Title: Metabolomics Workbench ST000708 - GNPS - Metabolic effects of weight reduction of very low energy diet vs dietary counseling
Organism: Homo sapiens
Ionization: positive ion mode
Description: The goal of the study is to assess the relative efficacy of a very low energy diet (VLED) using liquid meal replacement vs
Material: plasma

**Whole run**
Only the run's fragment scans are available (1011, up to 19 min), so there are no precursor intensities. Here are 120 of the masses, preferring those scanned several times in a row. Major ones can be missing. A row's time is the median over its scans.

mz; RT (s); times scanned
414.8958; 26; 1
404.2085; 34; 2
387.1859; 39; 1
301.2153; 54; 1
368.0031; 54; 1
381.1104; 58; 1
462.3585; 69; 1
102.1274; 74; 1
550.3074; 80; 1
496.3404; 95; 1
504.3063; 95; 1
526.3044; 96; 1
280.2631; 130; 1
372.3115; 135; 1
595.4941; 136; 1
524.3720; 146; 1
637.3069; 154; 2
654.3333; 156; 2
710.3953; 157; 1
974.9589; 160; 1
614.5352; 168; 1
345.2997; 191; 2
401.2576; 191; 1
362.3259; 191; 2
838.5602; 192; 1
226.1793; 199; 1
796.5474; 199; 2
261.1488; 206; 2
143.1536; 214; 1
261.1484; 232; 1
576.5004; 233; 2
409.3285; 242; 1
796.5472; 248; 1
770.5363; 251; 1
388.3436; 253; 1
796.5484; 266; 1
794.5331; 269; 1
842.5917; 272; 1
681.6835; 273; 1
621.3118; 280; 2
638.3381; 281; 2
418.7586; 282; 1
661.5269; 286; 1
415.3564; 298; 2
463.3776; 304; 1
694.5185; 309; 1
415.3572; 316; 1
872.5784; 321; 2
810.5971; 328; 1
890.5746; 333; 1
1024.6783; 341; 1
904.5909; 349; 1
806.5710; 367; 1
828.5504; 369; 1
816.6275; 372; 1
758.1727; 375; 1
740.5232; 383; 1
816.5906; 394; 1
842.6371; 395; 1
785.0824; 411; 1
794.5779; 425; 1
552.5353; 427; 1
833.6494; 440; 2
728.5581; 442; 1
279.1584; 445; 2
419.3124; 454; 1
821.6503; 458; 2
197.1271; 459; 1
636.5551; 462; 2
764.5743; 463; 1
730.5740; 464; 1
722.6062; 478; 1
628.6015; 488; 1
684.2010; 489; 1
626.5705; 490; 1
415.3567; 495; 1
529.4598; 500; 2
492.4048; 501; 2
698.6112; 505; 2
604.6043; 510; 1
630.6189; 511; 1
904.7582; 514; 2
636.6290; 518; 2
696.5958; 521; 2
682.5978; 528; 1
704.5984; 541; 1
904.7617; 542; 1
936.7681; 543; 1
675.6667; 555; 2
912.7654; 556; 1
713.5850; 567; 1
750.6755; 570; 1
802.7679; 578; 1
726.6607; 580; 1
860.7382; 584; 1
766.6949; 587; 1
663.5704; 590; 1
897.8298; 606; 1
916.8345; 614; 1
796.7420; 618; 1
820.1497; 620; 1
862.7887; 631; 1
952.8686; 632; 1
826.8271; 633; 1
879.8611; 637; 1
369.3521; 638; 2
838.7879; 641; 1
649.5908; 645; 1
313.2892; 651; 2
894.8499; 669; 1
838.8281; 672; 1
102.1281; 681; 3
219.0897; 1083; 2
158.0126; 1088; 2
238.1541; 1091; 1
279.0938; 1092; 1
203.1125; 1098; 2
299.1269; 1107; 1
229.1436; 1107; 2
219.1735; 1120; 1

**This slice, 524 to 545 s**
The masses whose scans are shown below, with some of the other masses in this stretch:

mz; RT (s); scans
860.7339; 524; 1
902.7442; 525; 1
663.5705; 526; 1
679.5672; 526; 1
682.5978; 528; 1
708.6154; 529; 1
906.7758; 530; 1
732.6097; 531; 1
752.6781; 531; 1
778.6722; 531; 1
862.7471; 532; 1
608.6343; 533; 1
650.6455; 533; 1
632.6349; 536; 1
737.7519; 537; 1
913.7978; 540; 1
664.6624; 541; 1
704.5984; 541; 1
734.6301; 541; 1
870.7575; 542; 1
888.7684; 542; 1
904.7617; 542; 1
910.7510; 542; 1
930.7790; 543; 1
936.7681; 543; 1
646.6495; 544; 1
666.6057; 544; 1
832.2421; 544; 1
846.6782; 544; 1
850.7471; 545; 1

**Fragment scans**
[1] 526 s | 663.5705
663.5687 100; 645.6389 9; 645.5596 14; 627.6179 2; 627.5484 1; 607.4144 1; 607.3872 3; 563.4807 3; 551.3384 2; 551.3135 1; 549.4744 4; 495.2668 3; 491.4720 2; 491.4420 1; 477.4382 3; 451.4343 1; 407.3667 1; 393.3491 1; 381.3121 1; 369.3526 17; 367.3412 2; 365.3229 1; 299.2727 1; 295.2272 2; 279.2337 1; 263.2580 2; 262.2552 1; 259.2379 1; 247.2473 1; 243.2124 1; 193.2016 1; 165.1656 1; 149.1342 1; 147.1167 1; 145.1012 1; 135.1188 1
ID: C45H75O3+; most likely C45H74O3 as [M+H]+. No structure assigned. Class: Steroids and steroid derivatives.
Peak assignments:
  147.1167: C11H15+
  279.2337: C18H31O2+
  295.2272: C18H31O3+
  369.3526: C27H45+
  381.3121: C27H41O+
  393.3491: C29H45+
  407.3667: C30H47+
  563.4807: C39H63O2+
  627.5484: C45H71O+
  645.5596: C45H73O2+
  663.5687: precursor

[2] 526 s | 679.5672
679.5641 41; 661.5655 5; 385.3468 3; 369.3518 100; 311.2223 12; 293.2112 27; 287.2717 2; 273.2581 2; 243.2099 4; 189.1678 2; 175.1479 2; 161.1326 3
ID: Ion formula C45H75O4+; adduct and structure open. Class: Steroids and steroid derivatives.
Peak assignments:
  293.2112: C18H29O3+
  311.2223: C18H31O4+
  369.3518: C27H45+
  679.5641: precursor

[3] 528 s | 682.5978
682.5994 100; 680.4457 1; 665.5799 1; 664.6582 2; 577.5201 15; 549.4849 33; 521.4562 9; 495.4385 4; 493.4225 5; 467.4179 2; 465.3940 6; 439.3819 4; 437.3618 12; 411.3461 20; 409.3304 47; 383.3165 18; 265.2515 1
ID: Level 3: TG 38:1 | C41H76O6 | [M+NH4]+.
Peak assignments:
  383.3165: C23H43O4+
  409.3304: C25H45O4+
  411.3461: C25H47O4+
  437.3618: C27H49O4+
  465.3940: C29H53O4+
  493.4225: C31H57O4+
  495.4385: C31H59O4+
  521.4562: C33H61O4+
  549.4849: C35H65O4+
  577.5201: C37H69O4+
  682.5994: precursor

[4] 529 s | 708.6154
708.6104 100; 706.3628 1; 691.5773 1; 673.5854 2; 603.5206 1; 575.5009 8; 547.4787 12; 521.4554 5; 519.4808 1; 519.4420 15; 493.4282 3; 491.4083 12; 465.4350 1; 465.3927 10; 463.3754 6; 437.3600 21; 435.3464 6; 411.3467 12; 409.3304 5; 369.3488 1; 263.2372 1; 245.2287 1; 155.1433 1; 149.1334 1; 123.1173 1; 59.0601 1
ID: Ion formula C43H82NO6+; adduct and structure open. Class: Glycerolipids.
Peak assignments:
  263.2372: C18H31O+
  409.3304: C25H45O4+
  411.3467: C25H47O4+
  435.3464: C27H47O4+
  437.3600: C27H49O4+
  463.3754: C29H51O4+
  465.3927: C29H53O4+
  491.4083: C31H55O4+
  493.4282: C31H57O4+
  519.4420: C33H59O4+
  521.4554: C33H61O4+
  575.5009: C37H67O4+
  708.6104: precursor

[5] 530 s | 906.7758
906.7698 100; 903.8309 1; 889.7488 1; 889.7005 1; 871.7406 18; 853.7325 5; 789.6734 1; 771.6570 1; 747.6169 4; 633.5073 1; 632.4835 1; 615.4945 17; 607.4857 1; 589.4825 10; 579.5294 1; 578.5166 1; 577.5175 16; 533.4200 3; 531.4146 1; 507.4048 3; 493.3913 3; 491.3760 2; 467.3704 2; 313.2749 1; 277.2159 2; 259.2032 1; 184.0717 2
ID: Ion formula C55H104NO8+; adduct and structure open. Class: Glycerolipids.
Peak assignments:
  277.2159: C18H29O2+
  467.3704: C28H51O5+
  507.4048: C31H55O5+
  533.4200: C33H57O5+
  577.5175: C37H69O4+
  589.4825: C37H65O5+
  633.5073: C39H69O6+
  747.6169: C46H83O7+
  789.6734: C53H89O4+
  871.7406: C55H99O7+
  906.7698: precursor

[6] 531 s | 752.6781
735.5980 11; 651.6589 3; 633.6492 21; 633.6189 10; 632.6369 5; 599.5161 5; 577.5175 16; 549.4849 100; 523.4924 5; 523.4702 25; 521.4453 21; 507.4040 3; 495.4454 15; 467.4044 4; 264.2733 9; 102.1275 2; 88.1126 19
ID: Ion formula C46H90NO6+; adduct and structure open. Class: Glycerolipids.
Peak assignments:
  523.4702: C33H63O4+
  549.4849: C35H65O4+
  577.5175: C37H69O4+
  632.6369: C42H82NO2+
  633.6189: C42H81O3+
  633.6492: C43H85O2+

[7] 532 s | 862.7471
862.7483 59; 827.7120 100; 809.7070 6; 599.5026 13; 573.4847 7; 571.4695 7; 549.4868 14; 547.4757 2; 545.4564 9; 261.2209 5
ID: C53H100NO7+; most likely C53H96O7 as [M+NH4]+. No structure assigned.
Peak assignments:
  261.2209: C18H29O+
  545.4564: C35H61O4+
  549.4868: C35H65O4+
  573.4847: C37H65O4+
  827.7120: C53H95O6+
  862.7483: precursor

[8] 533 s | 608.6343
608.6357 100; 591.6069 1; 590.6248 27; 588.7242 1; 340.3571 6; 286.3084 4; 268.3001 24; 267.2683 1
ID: C40H82NO2+; most likely C40H81NO2 as [M+H]+. No structure assigned. Class: Fatty Acyls.
Peak assignments:
  268.3001: C18H38N+
  286.3084: C18H40NO+
  340.3571: C22H46NO+
  590.6248: C40H80NO+
  608.6357: precursor

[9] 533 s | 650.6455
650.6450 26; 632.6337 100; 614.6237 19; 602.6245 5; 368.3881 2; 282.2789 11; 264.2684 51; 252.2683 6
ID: The fragments point to ceramide: Cer 18:1;O2/24:0, C42H83NO3, [M+H]+.
Peak assignments:
  252.2683: C17H34N+
  264.2684: C18H34N+
  282.2789: C18H36NO+
  602.6245: C41H80NO+
  614.6237: C42H80NO+
  632.6337: C42H82NO2+
  650.6450: precursor

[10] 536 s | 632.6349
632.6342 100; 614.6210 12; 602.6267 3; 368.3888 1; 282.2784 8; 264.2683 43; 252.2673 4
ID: Comes out with scan 9, and together they fit one molecule, C42H83NO3, as [M+H]+ there and [M+H-H2O]+ here. The ion is then C42H82NO2+.
Peak assignments:
  252.2673: C17H34N+
  264.2683: C18H34N+
  282.2784: C18H36NO+
  602.6267: C41H80NO+
  614.6210: C42H80NO+
  632.6342: precursor

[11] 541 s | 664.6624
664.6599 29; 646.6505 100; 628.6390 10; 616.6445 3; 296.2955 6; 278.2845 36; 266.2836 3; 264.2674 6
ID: C43H86NO3+; most likely C43H85NO3 as [M+H]+. No structure assigned. Class: Sphingolipids.
Peak assignments:
  264.2674: C18H34N+
  278.2845: C19H36N+
  296.2955: C19H38NO+
  628.6390: C43H82NO+
  646.6505: C43H84NO2+
  664.6599: precursor

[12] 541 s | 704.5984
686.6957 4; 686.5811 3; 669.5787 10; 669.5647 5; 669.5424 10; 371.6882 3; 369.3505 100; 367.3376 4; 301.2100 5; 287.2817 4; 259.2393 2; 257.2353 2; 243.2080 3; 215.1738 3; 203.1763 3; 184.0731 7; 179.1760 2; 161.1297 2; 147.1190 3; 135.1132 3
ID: Likely the lipid CE 20:5;O (C47H74O3, [M+NH4]+).
Peak assignments:
  369.3505: C27H45+
  669.5647: C47H73O2+

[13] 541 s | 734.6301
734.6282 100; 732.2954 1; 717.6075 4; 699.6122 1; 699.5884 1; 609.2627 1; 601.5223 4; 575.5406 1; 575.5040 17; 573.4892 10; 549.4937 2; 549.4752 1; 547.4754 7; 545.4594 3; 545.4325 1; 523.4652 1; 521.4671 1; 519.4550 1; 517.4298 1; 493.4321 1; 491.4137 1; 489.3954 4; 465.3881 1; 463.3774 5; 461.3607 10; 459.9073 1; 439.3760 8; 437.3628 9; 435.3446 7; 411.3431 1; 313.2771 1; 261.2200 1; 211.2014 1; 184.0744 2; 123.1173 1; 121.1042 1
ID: Ion formula C45H84NO6+; adduct and structure open. Class: Glycerolipids.
Peak assignments:
  261.2200: C18H29O+
  411.3431: C25H47O4+
  435.3446: C27H47O4+
  437.3628: C27H49O4+
  439.3760: C27H51O4+
  461.3607: C29H49O4+
  463.3774: C29H51O4+
  489.3954: C31H53O4+
  545.4594: C35H61O4+
  547.4754: C35H63O4+
  573.4892: C37H65O4+
  575.5040: C37H67O4+
  699.5884: C45H79O5+
  734.6282: precursor

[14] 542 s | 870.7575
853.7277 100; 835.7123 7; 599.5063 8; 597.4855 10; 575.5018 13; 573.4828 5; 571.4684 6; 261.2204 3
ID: C55H100NO6+; most likely C55H96O6 as [M+NH4]+. No structure assigned. Class: Glycerolipids.
Peak assignments:
  571.4684: C37H63O4+
  573.4828: C37H65O4+
  575.5018: C37H67O4+
  597.4855: C39H65O4+
  599.5063: C39H67O4+
  835.7123: C55H95O5+
  853.7277: C55H97O6+

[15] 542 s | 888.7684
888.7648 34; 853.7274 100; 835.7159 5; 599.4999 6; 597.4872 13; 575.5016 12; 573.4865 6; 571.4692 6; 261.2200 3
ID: C55H102NO7+; most likely C55H98O7 as [M+NH4]+. No structure assigned. Class: Glycerolipids.
Peak assignments:
  571.4692: C37H63O4+
  573.4865: C37H65O4+
  575.5016: C37H67O4+
  599.4999: C39H67O4+
  835.7159: C55H95O5+
  853.7274: C55H97O6+
  888.7648: precursor

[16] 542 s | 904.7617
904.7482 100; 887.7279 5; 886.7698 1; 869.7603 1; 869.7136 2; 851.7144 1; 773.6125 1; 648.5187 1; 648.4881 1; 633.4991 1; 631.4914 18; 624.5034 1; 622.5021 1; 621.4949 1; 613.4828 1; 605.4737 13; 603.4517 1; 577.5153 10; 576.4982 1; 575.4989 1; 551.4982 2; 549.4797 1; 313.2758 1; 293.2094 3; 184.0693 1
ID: [M+NH4]+ of C55H98O8. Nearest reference: TG 52:4;O2; the fit is partial. Sum composition; the individual chains are not resolved. Compound class: triacylglycerol.
Peak assignments:
  293.2094: C18H29O3+
  577.5153: C37H69O4+
  605.4737: C37H65O6+
  631.4914: C39H67O6+
  887.7279: C55H99O8+
  904.7482: precursor

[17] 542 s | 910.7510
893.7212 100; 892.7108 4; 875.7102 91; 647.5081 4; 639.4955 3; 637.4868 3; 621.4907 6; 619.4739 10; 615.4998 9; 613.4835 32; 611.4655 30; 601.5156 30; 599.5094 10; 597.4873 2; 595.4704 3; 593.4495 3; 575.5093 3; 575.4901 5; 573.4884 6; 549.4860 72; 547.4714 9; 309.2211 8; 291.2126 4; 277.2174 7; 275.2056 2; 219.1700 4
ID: Ion formula C55H101NNaO7+; adduct and structure open. This ion alone may not settle the call.
Peak assignments:
  277.2174: C18H29O2+
  291.2126: C22H27+
  309.2211: C22H29O+
  611.4655: C37H64NaO5+
  893.7212: C55H98NaO7+

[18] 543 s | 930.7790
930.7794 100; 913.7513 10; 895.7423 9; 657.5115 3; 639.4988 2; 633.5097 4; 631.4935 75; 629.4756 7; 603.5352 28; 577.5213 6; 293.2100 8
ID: Best ion formula, uncertain: C57H104NO8+.
Peak assignments:
  293.2100: C18H29O3+
  603.5352: C39H71O4+
  629.4756: C39H65O6+
  631.4935: C39H67O6+
  633.5097: C39H69O6+
  657.5115: C41H69O6+
  895.7423: C57H99O7+
  913.7513: C57H101O8+
  930.7794: precursor

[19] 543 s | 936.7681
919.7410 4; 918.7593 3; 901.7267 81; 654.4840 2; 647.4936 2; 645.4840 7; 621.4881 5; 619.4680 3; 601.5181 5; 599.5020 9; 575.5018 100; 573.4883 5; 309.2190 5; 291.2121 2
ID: Best ion formula, uncertain: C59H102NO7+.
Peak assignments:
  309.2190: C22H29O+
  573.4883: C37H65O4+
  575.5018: C37H67O4+
  599.5020: C39H67O4+
  601.5181: C39H69O4+
  621.4881: C41H65O4+
  901.7267: C59H97O6+

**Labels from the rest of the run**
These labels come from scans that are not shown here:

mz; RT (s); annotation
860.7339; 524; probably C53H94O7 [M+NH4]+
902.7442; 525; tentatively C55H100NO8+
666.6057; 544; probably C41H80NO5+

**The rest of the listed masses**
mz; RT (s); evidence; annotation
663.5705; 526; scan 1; probably C45H74O3 [M+H]+
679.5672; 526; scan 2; C45H75O4+
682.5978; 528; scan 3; TG 38:1, C41H76O6 [M+NH4]+
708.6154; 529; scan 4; C43H82NO6+
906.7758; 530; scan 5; C55H104NO8+
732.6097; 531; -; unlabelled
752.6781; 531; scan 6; C46H90NO6+
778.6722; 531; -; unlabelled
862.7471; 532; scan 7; probably C53H96O7 [M+NH4]+
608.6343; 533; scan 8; probably C40H81NO2 [M+H]+
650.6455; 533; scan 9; Cer 18:1;O2/24:0, C42H83NO3 [M+H]+
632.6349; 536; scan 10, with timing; probably [M+H-H2O]+ of the molecule that gives 650.6455 (Cer 18:1;O2/24:0)
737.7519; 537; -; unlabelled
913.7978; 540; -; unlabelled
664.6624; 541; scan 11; probably C43H85NO3 [M+H]+
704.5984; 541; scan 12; likely CE 20:5;O, C47H74O3 [M+NH4]+
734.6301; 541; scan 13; C45H84NO6+
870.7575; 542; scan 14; probably C55H96O6 [M+NH4]+
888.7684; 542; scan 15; probably C55H98O7 [M+NH4]+
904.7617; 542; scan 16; tentatively TG 52:4;O2 or an isomer, C55H98O8 [M+NH4]+
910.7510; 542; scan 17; probably C55H101NNaO7+
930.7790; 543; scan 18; tentatively C57H104NO8+
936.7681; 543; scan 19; tentatively C59H102NO7+
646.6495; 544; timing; probably [M+H-H2O]+ of the molecule that gives 664.6624 (C43H85NO3)
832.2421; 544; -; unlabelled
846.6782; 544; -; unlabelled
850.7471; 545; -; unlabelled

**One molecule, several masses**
- At 533 s, 2 masses probably come from one molecule, Cer 18:1;O2/24:0 (C42H83NO3): 650.6455 [M+H]+ and 632.6349 [M+H-H2O]+.
- At 541 s, 2 masses probably come from one molecule, C43H85NO3: 664.6624 [M+H]+ and 646.6495 [M+H-H2O]+.